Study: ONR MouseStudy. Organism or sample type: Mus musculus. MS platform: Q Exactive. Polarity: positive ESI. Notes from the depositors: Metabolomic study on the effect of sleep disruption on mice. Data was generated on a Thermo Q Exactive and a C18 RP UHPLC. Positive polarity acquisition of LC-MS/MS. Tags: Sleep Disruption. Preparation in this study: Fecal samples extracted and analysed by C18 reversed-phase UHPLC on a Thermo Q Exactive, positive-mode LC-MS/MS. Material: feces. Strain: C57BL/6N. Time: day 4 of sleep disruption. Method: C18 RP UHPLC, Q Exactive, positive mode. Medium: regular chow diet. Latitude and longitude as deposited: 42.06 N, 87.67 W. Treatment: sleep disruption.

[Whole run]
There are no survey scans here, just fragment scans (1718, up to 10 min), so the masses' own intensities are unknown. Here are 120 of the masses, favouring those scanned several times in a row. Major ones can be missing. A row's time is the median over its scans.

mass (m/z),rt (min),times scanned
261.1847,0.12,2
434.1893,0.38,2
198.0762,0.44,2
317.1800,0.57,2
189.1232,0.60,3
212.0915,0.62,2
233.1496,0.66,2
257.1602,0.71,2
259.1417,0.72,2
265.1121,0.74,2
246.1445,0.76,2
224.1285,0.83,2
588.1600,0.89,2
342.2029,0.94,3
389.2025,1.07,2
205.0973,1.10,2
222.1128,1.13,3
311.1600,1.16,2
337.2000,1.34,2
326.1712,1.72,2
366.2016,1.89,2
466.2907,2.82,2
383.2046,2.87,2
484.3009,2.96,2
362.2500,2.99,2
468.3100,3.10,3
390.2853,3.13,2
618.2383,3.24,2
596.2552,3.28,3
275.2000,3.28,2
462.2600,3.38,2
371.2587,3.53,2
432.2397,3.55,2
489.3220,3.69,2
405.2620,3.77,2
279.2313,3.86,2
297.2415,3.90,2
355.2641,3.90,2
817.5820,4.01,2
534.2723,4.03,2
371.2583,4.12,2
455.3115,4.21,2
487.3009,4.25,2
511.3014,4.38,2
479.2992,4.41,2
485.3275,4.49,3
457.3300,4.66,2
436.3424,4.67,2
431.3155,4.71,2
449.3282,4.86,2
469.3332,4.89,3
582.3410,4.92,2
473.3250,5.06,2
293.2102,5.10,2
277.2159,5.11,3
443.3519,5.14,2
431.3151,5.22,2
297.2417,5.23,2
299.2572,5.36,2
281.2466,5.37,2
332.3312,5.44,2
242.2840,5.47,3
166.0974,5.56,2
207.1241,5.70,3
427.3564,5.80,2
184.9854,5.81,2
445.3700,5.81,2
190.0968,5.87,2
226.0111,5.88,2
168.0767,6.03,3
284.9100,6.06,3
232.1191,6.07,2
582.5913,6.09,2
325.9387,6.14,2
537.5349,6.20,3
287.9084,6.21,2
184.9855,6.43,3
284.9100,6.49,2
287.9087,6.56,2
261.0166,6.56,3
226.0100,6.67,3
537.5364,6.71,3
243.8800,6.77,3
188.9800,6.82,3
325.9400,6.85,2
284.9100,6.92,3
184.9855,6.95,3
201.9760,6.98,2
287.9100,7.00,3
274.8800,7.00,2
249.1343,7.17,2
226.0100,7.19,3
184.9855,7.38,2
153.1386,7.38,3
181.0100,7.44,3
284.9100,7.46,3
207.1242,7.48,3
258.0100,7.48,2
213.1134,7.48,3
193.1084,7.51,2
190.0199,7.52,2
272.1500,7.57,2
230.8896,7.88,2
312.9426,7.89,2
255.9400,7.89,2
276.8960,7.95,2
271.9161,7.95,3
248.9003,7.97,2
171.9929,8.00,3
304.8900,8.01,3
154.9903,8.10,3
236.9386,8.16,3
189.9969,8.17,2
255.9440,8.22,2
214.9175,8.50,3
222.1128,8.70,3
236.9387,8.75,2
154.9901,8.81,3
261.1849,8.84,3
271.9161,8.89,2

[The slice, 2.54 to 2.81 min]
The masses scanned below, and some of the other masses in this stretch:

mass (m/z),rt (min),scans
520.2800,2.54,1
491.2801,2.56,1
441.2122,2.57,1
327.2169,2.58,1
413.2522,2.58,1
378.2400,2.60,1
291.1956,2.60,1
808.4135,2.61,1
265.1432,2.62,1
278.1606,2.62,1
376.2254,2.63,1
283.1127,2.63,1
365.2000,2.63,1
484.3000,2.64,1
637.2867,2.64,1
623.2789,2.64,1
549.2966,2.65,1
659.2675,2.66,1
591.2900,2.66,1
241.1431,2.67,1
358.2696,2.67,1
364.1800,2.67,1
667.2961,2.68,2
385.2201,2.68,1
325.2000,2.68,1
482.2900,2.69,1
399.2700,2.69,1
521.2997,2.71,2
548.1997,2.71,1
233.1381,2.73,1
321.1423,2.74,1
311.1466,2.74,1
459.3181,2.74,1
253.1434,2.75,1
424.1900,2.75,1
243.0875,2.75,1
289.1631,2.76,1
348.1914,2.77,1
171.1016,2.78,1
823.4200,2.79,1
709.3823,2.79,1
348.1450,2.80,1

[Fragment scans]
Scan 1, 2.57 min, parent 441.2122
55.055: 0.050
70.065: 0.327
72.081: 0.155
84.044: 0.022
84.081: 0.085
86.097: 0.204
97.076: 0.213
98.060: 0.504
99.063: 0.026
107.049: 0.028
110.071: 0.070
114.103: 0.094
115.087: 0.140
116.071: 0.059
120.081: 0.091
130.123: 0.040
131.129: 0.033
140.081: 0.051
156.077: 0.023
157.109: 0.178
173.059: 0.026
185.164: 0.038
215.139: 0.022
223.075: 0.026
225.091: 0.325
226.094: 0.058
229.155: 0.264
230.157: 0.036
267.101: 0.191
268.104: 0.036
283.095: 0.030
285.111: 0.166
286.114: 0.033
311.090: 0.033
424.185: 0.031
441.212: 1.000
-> Likely formula C23H28N4O5 ([M+H]+, ion C23H29N4O5+).
Possible structures for C23H28N4O5 [M+H]+ (probability): N=C(N)NCCCCNC(=O)C1c2cc(CCC(=O)O)ccc2OC1c1ccc(O)cc1 (in silico) 0.13; N=C(N)NCCCCNC(=O)C1C(c2ccc(O)cc2)C(C(=O)O)C1c1ccc(O)cc1 (in silico) 0.03; none of these 0.84
Annotated peaks: 441.212: C23H29N4O5+ (precursor); 424.185: C23H26N3O5+ (NH3 lost); 285.111: C17H17O4+; 267.101: C17H15O3+; 229.155: C11H21N2O3+; 225.091: C15H13O2+; 223.075: C15H11O2+; 215.139: C10H19N2O3+; 185.164: C10H21N2O+; 173.059: C11H9O2+; 157.109: C6H13N4O+; 156.077: C6H10N3O2+; 140.081: C6H10N3O+; 131.129: C5H15N4+; 130.123: C7H16NO+; 120.081: C8H10N+; 116.071: C5H10NO2+; 115.087: C5H11N2O+; 114.103: C5H12N3+; 110.071: C5H8N3+; 107.049: C7H7O+; 98.060: C5H8NO+; 97.076: C5H9N2+; 86.097: C5H12N+; 84.081: C5H10N+; 84.044: C4H6NO+; 72.081: C4H10N+; 70.065: C4H8N+; 55.055: C4H7+

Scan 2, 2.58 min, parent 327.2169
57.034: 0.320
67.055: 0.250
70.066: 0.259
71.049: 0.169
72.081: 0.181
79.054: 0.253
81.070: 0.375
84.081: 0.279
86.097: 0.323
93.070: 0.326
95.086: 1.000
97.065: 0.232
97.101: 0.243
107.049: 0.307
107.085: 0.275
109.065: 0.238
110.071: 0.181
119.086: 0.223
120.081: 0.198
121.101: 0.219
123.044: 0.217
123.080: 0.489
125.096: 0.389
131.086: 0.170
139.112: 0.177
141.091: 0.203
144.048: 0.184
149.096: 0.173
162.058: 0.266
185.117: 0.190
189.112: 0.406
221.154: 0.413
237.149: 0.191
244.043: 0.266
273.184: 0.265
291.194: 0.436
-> Neutral losses: 3 H2O to 273.184. By mass alone: 120.081 C8H10N+, 119.086 C9H11+, 107.085 C8H11+, 97.101 C7H13+, 95.086 C7H11+, 93.070 C7H9+, 86.097 C5H12N+, 84.081 C5H10N+, 81.070 C6H9+, 79.054 C6H7+, 72.081 C4H10N+, 71.049 C4H7O+, 70.066 C4H8N+, 67.055 C5H7+, 57.034 C3H5O+. Often a marker: 120.081 (phenylalanine immonium), 86.097 (leucine or isoleucine immonium), 84.081 (lysine or pipecolate immonium); isomers are possible.

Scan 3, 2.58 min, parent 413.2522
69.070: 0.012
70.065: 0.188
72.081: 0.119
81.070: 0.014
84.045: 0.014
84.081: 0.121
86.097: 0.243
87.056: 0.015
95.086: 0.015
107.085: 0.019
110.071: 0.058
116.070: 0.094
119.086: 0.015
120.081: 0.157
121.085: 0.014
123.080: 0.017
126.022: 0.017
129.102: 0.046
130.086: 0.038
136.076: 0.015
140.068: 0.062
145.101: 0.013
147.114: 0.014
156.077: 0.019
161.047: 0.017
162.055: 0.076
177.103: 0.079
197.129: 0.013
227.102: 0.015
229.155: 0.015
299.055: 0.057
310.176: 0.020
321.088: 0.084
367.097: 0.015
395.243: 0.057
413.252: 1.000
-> Neutral losses: H2O to 395.243. By mass alone: 145.101 C11H13+, 120.081 C8H10N+, 119.086 C9H11+, 116.070 C5H10NO2+, 107.085 C8H11+, 95.086 C7H11+, 87.056 C3H7N2O+, 86.097 C5H12N+, 84.081 C5H10N+, 84.045 C4H6NO+, 81.070 C6H9+, 72.081 C4H10N+, 70.065 C4H8N+. Often a marker: 120.081 (phenylalanine immonium), 86.097 (leucine or isoleucine immonium), 84.081 (lysine or pipecolate immonium); isomers are possible.

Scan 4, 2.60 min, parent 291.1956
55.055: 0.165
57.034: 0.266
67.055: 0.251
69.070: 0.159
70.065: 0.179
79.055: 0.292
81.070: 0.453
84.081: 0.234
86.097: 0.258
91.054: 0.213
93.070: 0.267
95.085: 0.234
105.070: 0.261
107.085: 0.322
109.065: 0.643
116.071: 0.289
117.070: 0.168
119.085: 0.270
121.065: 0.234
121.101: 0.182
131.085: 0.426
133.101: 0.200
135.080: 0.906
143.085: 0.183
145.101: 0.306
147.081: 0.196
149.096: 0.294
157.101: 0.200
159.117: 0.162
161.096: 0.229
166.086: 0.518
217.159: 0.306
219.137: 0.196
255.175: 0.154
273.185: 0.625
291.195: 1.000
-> Neutral losses: H2O to 273.185, 2 H2O to 255.175. By mass alone: 159.117 C12H15+, 157.101 C12H13+, 145.101 C11H13+, 143.085 C11H11+, 133.101 C10H13+, 131.085 C10H11+, 119.085 C9H11+, 117.070 C9H9+, 107.085 C8H11+, 105.070 C8H9+, 95.085 C7H11+, 93.070 C7H9+, 91.054 C7H7+, 86.097 C5H12N+, 84.081 C5H10N+, 81.070 C6H9+, 79.055 C6H7+, 70.065 C4H8N+, 69.070 C5H9+, 67.055 C5H7+, 57.034 C3H5O+, 55.055 C4H7+. Often a marker: 91.054 (benzyl or tropylium), 86.097 (leucine or isoleucine immonium), 84.081 (lysine or pipecolate immonium); isomers are possible.

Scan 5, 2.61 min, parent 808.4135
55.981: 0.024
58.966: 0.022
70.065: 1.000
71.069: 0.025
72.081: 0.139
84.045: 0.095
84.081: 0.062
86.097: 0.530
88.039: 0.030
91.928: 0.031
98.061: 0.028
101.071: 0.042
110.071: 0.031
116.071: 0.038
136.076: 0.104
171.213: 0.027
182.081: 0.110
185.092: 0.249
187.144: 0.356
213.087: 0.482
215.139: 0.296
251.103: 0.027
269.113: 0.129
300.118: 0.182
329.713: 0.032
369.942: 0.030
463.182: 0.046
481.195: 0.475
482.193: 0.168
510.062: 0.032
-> Likely formula C37H57N7O13 ([M+H]+, ion C37H58N7O13+).
Annotated peaks: 482.193: C25H28N3O7+; 300.118: C12H18N3O6+; 269.113: C12H17N2O5+; 215.139: C10H19N2O3+; 213.087: C9H13N2O4+; 187.144: C9H19N2O2+; 185.092: C8H13N2O3+; 182.081: C9H12NO3+; 136.076: C8H10NO+; 101.071: C4H9N2O+; 86.097: C5H12N+; 84.081: C5H10N+; 84.045: C4H6NO+; 72.081: C4H10N+; 70.065: C4H8N+

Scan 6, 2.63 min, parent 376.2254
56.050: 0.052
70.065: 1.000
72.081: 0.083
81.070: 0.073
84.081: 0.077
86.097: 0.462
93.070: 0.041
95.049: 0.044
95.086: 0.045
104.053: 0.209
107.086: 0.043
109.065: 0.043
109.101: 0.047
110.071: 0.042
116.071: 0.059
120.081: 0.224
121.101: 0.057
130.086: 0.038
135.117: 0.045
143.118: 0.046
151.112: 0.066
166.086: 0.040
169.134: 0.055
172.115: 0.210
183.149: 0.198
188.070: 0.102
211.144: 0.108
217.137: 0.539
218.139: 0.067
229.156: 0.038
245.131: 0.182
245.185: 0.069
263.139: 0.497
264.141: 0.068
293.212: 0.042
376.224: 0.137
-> Likely formula C20H29N3O4 ([M+H]+, ion C20H30N3O4+).
Annotated peaks: 376.224: C20H30N3O4+ (precursor); 293.212: C18H29O3+ (C2HN3O lost); 263.139: C14H19N2O3+; 245.185: C12H25N2O3+; 245.131: C19H17+; 211.144: C11H19N2O2+; 188.070: C11H10NO2+; 183.149: C10H19N2O+; 169.134: C9H17N2O+; 166.086: C9H12NO2+; 151.112: C10H15O+; 143.118: C7H15N2O+; 135.117: C10H15+; 120.081: C8H10N+; 116.071: C5H10NO2+; 110.071: C5H8N3+; 109.101: C8H13+; 109.065: C7H9O+; 107.086: C8H11+; 95.086: C7H11+; 95.049: C6H7O+; 93.070: C7H9+; 86.097: C5H12N+; 84.081: C5H10N+; 81.070: C6H9+; 72.081: C4H10N+; 70.065: C4H8N+; 56.050: C3H6N+

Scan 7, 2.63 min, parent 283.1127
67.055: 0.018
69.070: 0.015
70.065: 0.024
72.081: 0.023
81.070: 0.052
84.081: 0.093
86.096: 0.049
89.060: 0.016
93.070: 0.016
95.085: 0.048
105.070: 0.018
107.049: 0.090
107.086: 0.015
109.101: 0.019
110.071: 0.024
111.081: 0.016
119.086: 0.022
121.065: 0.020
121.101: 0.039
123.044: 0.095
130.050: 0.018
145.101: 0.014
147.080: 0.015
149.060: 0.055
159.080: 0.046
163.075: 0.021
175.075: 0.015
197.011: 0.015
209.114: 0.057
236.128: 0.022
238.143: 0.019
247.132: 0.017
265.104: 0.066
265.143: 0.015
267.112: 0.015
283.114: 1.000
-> Neutral losses: H2O to 265.104. By mass alone: 145.101 C11H13+, 130.050 C5H8NO3+, 119.086 C9H11+, 109.101 C8H13+, 107.086 C8H11+, 105.070 C8H9+, 95.085 C7H11+, 93.070 C7H9+, 89.060 C4H9O2+, 86.096 C5H12N+, 84.081 C5H10N+, 81.070 C6H9+, 72.081 C4H10N+, 70.065 C4H8N+, 69.070 C5H9+, 67.055 C5H7+. Often a marker: 89.060 (polyethylene glycol unit), 86.096 (leucine or isoleucine immonium), 84.081 (lysine or pipecolate immonium); isomers are possible. Candidate ion formulas, none certain: C13H19N2O3S+, score 0.11.

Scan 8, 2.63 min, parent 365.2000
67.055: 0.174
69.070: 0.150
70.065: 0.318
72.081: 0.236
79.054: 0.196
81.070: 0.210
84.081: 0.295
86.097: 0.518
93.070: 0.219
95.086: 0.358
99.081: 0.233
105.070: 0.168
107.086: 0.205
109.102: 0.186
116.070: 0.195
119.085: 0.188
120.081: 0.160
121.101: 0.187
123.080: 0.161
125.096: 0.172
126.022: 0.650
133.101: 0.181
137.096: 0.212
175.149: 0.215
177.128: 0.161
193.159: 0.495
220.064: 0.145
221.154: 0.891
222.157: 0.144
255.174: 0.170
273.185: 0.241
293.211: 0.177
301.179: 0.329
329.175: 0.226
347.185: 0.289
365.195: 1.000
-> By mass alone: 133.101 C10H13+, 120.081 C8H10N+, 119.085 C9H11+, 116.070 C5H10NO2+, 109.102 C8H13+, 107.086 C8H11+, 105.070 C8H9+, 95.086 C7H11+, 93.070 C7H9+, 86.097 C5H12N+, 84.081 C5H10N+, 81.070 C6H9+, 79.054 C6H7+, 72.081 C4H10N+, 70.065 C4H8N+, 69.070 C5H9+, 67.055 C5H7+. Often a marker: 120.081 (phenylalanine immonium), 86.097 (leucine or isoleucine immonium), 84.081 (lysine or pipecolate immonium); isomers are possible.

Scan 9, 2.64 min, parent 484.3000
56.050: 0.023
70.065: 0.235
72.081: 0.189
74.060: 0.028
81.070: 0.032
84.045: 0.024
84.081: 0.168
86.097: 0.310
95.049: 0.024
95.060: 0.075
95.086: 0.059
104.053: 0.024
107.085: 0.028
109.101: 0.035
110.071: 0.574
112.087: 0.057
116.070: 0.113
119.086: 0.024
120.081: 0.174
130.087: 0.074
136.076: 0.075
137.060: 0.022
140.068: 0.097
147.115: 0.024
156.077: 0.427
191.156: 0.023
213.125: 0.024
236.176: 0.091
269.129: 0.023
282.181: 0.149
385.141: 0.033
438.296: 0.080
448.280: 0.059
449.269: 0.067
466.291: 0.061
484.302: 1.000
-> Ion formula probably C24H42N3O7+. A better scan would help confirm this.
Annotated peaks: 484.302: C24H42N3O7+ (precursor); 466.291: C24H40N3O6+ (H2O lost); 448.280: C24H38N3O5+ (2 H2O lost); 438.296: C23H40N3O5+ (CH2O2 lost); 282.181: C14H24N3O3+; 236.176: C13H22N3O+; 156.077: C6H10N3O2+; 136.076: C8H10NO+; 130.087: C6H12NO2+; 120.081: C8H10N+; 119.086: C9H11+; 116.070: C5H10NO2+; 112.087: C5H10N3+; 110.071: C5H8N3+; 109.101: C8H13+; 107.085: C8H11+; 95.086: C7H11+; 95.060: C5H7N2+; 95.049: C6H7O+; 86.097: C5H12N+; 84.081: C5H10N+; 84.045: C4H6NO+; 81.070: C6H9+; 74.060: C3H8NO+; 72.081: C4H10N+; 70.065: C4H8N+; 56.050: C3H6N+

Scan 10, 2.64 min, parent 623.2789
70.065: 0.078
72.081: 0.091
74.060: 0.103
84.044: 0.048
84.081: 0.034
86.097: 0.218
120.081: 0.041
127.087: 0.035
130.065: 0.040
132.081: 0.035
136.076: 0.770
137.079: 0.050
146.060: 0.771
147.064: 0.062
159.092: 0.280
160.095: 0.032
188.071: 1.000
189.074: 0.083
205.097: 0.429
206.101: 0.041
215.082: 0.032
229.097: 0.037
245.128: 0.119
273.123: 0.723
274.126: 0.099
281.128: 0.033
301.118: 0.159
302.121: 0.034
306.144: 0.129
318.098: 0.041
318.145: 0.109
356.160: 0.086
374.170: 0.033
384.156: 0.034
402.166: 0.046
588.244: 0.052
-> Ion formula probably C31H39N6O8+.
Annotated peaks: 588.244: C31H34N5O7+ (H2O + NH3 lost); 402.166: C20H24N3O6+; 356.160: C19H22N3O4+; 318.145: C16H20N3O4+; 306.144: C15H20N3O4+; 301.118: C16H17N2O4+; 273.123: C15H17N2O3+; 245.128: C14H17N2O2+; 205.097: C11H13N2O2+; 188.071: C11H10NO2+; 159.092: C10H11N2+; 146.060: C9H8NO+; 136.076: C8H10NO+; 120.081: C8H10N+; 86.097: C5H12N+; 84.044: C4H6NO+; 74.060: C3H8NO+; 72.081: C4H10N+; 70.065: C4H8N+

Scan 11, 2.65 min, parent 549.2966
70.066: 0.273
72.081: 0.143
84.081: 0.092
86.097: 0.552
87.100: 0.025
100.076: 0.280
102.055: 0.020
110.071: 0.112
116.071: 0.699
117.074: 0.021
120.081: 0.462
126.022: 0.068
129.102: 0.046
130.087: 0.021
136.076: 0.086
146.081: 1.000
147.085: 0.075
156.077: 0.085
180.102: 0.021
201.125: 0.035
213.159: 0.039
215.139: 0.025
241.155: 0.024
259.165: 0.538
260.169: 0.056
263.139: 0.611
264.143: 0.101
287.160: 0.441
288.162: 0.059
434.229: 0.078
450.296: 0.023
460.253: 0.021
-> Likely formula C27H40N4O8 ([M+H]+, ion C27H41N4O8+).
Annotated peaks: 434.229: C22H32N3O6+; 287.160: C13H23N2O5+; 263.139: C14H19N2O3+; 259.165: C12H23N2O4+; 156.077: C6H10N3O2+; 146.081: C6H12NO3+; 136.076: C8H10NO+; 129.102: C6H13N2O+; 120.081: C8H10N+; 116.071: C5H10NO2+; 110.071: C5H8N3+; 100.076: C5H10NO+; 86.097: C5H12N+; 84.081: C5H10N+; 72.081: C4H10N+; 70.066: C4H8N+

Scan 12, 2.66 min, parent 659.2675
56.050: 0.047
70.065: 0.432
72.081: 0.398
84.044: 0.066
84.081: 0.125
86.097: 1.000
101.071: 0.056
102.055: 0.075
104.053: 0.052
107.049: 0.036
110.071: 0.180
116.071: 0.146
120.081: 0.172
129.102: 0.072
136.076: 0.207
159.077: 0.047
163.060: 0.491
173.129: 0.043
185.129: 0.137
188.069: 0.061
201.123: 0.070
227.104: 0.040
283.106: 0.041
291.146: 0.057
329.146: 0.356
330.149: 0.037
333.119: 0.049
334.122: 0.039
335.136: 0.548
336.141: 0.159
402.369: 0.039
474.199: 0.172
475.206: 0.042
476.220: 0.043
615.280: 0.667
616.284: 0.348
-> Likely formula C33H40N4O9 ([M+Na]+, ion C33H40N4NaO9+). This ion alone may not settle the call.
Annotated peaks: 615.280: C32H40N4NaO7+ (CO2 lost); 474.199: C25H29N3NaO5+; 283.106: C14H16N2NaO3+; 201.123: C9H17N2O3+; 185.129: C9H17N2O2+; 159.077: C6H11N2O3+; 136.076: C8H10NO+; 129.102: C6H13N2O+; 120.081: C8H10N+; 116.071: C5H10NO2+; 110.071: C5H8N3+; 102.055: C4H8NO2+; 101.071: C4H9N2O+; 86.097: C5H12N+; 84.081: C5H10N+; 84.044: C4H6NO+; 72.081: C4H10N+; 70.065: C4H8N+; 56.050: C3H6N+

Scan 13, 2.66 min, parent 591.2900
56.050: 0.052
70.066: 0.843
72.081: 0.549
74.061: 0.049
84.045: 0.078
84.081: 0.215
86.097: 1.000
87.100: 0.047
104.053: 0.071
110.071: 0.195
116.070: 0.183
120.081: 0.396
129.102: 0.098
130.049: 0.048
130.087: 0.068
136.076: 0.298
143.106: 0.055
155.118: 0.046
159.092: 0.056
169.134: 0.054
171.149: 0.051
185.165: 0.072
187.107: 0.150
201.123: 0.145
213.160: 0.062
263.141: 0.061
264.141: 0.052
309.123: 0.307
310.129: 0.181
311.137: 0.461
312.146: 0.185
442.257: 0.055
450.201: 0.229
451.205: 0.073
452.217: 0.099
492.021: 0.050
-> By mass alone: 169.134 C9H17N2O+, 159.092 C10H11N2+, 130.087 C6H12NO2+, 120.081 C8H10N+, 116.070 C5H10NO2+, 86.097 C5H12N+, 84.081 C5H10N+, 84.045 C4H6NO+, 72.081 C4H10N+, 70.066 C4H8N+, 56.050 C3H6N+. Often a marker: 120.081 (phenylalanine immonium), 86.097 (leucine or isoleucine immonium), 84.081 (lysine or pipecolate immonium); isomers are possible.

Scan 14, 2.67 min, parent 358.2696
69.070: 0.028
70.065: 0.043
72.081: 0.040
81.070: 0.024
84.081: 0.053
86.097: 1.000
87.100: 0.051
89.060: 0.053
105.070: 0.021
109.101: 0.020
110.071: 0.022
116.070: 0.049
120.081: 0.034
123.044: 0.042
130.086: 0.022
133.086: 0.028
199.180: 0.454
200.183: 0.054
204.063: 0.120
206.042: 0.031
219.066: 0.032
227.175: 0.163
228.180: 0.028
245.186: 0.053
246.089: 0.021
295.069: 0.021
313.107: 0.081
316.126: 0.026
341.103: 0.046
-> Likely formula C18H35N3O4 ([M+H]+, ion C18H36N3O4+).
Possible structures for C18H35N3O4 [M+H]+ (probability): Leu-leu-leu, CC(C)CC(N)C(=O)NC(CC(C)C)C(=O)NC(CC(C)C)C(=O)O 0.15; Ile-Ile-Ile, CCC(C)C(N)C(=O)NC(C(=O)NC(C(=O)O)C(C)CC)C(C)CC 0.04; none of these 0.81
Annotated peaks: 245.186: C12H25N2O3+; 227.175: C12H23N2O2+; 199.180: C11H23N2O+; 123.044: C7H7O2+; 116.070: C5H10NO2+; 86.097: C5H12N+; 84.081: C5H10N+; 70.065: C4H8N+

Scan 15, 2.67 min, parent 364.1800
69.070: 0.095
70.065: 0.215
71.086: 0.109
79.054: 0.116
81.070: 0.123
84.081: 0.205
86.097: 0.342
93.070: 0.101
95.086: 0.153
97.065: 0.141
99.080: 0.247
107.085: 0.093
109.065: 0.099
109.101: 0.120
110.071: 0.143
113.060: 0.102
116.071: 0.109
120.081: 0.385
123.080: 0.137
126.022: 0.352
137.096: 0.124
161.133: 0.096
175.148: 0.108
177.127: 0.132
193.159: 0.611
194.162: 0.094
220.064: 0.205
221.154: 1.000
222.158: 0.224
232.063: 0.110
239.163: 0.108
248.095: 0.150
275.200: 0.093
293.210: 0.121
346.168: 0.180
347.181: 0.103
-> Likely formula C16H29NO6S ([M+H]+, ion C16H30NO6S+). Likely class: Fatty Acyls.
Possible structures for C16H29NO6S [M+H]+ (probability): CCCCCC(=O)CCC(=O)CCCCC(=O)NCCS(=O)(=O)O (in silico) 0.15; CCCCCC(=O)CCCC(=O)CCCC(=O)NCCS(=O)(=O)O (in silico) 0.03; none of these 0.82
Annotated peaks: 346.168: C16H28NO5S+ (H2O lost); 248.095: C10H18NO4S+; 239.163: C14H23O3+; 232.063: C9H14NO4S+; 221.154: C14H21O2+; 220.064: C8H14NO4S+; 193.159: C13H21O+; 177.127: C12H17O+; 175.148: C13H19+; 161.133: C12H17+; 137.096: C9H13O+; 126.022: C2H8NO3S+; 123.080: C8H11O+; 120.081: C8H10N+; 116.071: C5H10NO2+; 113.060: C6H9O2+; 109.101: C8H13+; 109.065: C7H9O+; 107.085: C8H11+; 99.080: C6H11O+; 97.065: C6H9O+; 95.086: C7H11+; 93.070: C7H9+; 86.097: C5H12N+; 84.081: C5H10N+; 81.070: C6H9+; 79.054: C6H7+; 71.086: C5H11+; 70.065: C4H8N+; 69.070: C5H9+

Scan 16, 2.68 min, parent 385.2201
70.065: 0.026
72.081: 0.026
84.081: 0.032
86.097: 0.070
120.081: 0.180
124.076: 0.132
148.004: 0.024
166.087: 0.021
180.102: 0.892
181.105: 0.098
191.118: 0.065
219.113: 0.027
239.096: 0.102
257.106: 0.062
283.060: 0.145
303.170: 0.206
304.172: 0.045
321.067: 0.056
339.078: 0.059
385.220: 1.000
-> By mass alone: 120.081 C8H10N+, 86.097 C5H12N+. Often a marker: 120.081 (phenylalanine immonium); isomers are possible.

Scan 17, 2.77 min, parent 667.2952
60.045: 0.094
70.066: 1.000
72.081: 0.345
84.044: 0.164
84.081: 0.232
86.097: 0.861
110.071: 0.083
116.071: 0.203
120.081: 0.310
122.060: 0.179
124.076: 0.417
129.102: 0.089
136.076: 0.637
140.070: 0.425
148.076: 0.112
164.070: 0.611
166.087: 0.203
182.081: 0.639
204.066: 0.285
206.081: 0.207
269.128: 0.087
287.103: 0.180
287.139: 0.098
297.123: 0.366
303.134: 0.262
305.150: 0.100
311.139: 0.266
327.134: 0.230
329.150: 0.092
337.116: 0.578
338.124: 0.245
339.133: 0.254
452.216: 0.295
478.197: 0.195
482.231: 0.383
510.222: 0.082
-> Ion formula probably C34H43N4O10+. A better scan would help confirm this.
Annotated peaks: 510.222: C27H32N3O7+; 478.197: C26H28N3O6+; 452.216: C25H30N3O5+; 339.133: C19H19N2O4+; 338.124: C16H20NO7+; 329.150: C18H21N2O4+; 327.134: C18H19N2O4+; 311.139: C18H19N2O3+; 305.150: C16H21N2O4+; 303.134: C16H19N2O4+; 297.123: C17H17N2O3+; 287.139: C16H19N2O3+; 287.103: C15H15N2O4+; 269.128: C16H17N2O2+; 206.081: C11H12NO3+; 204.066: C11H10NO3+; 182.081: C9H12NO3+; 166.087: C9H12NO2+; 164.070: C9H10NO2+; 148.076: C9H10NO+; 140.070: C7H10NO2+; 136.076: C8H10NO+; 129.102: C6H13N2O+; 124.076: C7H10NO+; 122.060: C7H8NO+; 120.081: C8H10N+; 116.071: C5H10NO2+; 110.071: C5H8N3+; 86.097: C5H12N+; 84.081: C5H10N+; 84.044: C4H6NO+; 72.081: C4H10N+; 70.066: C4H8N+; 60.045: C2H6NO+

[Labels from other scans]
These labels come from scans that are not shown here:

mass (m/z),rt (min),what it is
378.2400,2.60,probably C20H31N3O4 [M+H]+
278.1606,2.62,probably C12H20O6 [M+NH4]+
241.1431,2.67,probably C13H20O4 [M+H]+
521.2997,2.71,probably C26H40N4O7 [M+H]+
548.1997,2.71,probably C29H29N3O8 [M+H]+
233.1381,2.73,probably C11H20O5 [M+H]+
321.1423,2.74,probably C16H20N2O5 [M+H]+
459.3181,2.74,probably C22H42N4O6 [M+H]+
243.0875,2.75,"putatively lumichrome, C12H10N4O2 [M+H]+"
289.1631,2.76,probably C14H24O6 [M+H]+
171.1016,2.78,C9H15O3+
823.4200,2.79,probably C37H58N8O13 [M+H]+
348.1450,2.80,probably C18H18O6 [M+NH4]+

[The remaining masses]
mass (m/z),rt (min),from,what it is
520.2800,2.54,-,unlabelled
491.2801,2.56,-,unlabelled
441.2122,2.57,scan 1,probably C23H28N4O5 [M+H]+
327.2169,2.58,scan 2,unlabelled
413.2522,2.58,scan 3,unlabelled
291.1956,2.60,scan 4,unlabelled
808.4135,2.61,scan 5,probably C37H57N7O13 [M+H]+
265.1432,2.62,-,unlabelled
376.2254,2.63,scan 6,probably C20H29N3O4 [M+H]+
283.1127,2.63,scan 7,unlabelled
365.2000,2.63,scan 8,unlabelled
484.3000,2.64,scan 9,tentatively C24H42N3O7+
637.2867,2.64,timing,probably [M+H]+ of the molecule that gives 659.2675 (C33H40N4O9)
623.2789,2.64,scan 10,tentatively C31H39N6O8+
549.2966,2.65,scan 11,probably C27H40N4O8 [M+H]+
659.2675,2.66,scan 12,probably C33H40N4O9 [M+Na]+
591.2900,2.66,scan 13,unlabelled
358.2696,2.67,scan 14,probably C18H35N3O4 [M+H]+
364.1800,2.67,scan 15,probably C16H29NO6S [M+H]+
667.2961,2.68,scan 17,tentatively C34H43N4O10+
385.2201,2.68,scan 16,unlabelled
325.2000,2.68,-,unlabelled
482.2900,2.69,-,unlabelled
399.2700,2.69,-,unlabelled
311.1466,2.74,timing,probably [M+Na]+ of the molecule that gives 289.1631 (C14H24O6)
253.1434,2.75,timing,probably [M+H-2H2O]+ of the molecule that gives 289.1631 (C14H24O6)
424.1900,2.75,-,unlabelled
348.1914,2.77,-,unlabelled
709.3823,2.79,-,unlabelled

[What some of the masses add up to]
- At 2.66 min, 2 masses probably come from one molecule, C33H40N4O9: 659.2675 [M+Na]+ and 637.2867 [M+H]+.
- At 2.76 min, 3 masses probably come from one molecule, C14H24O6: 289.1631 [M+H]+, 311.1466 [M+Na]+ and 253.1434 [M+H-2H2O]+.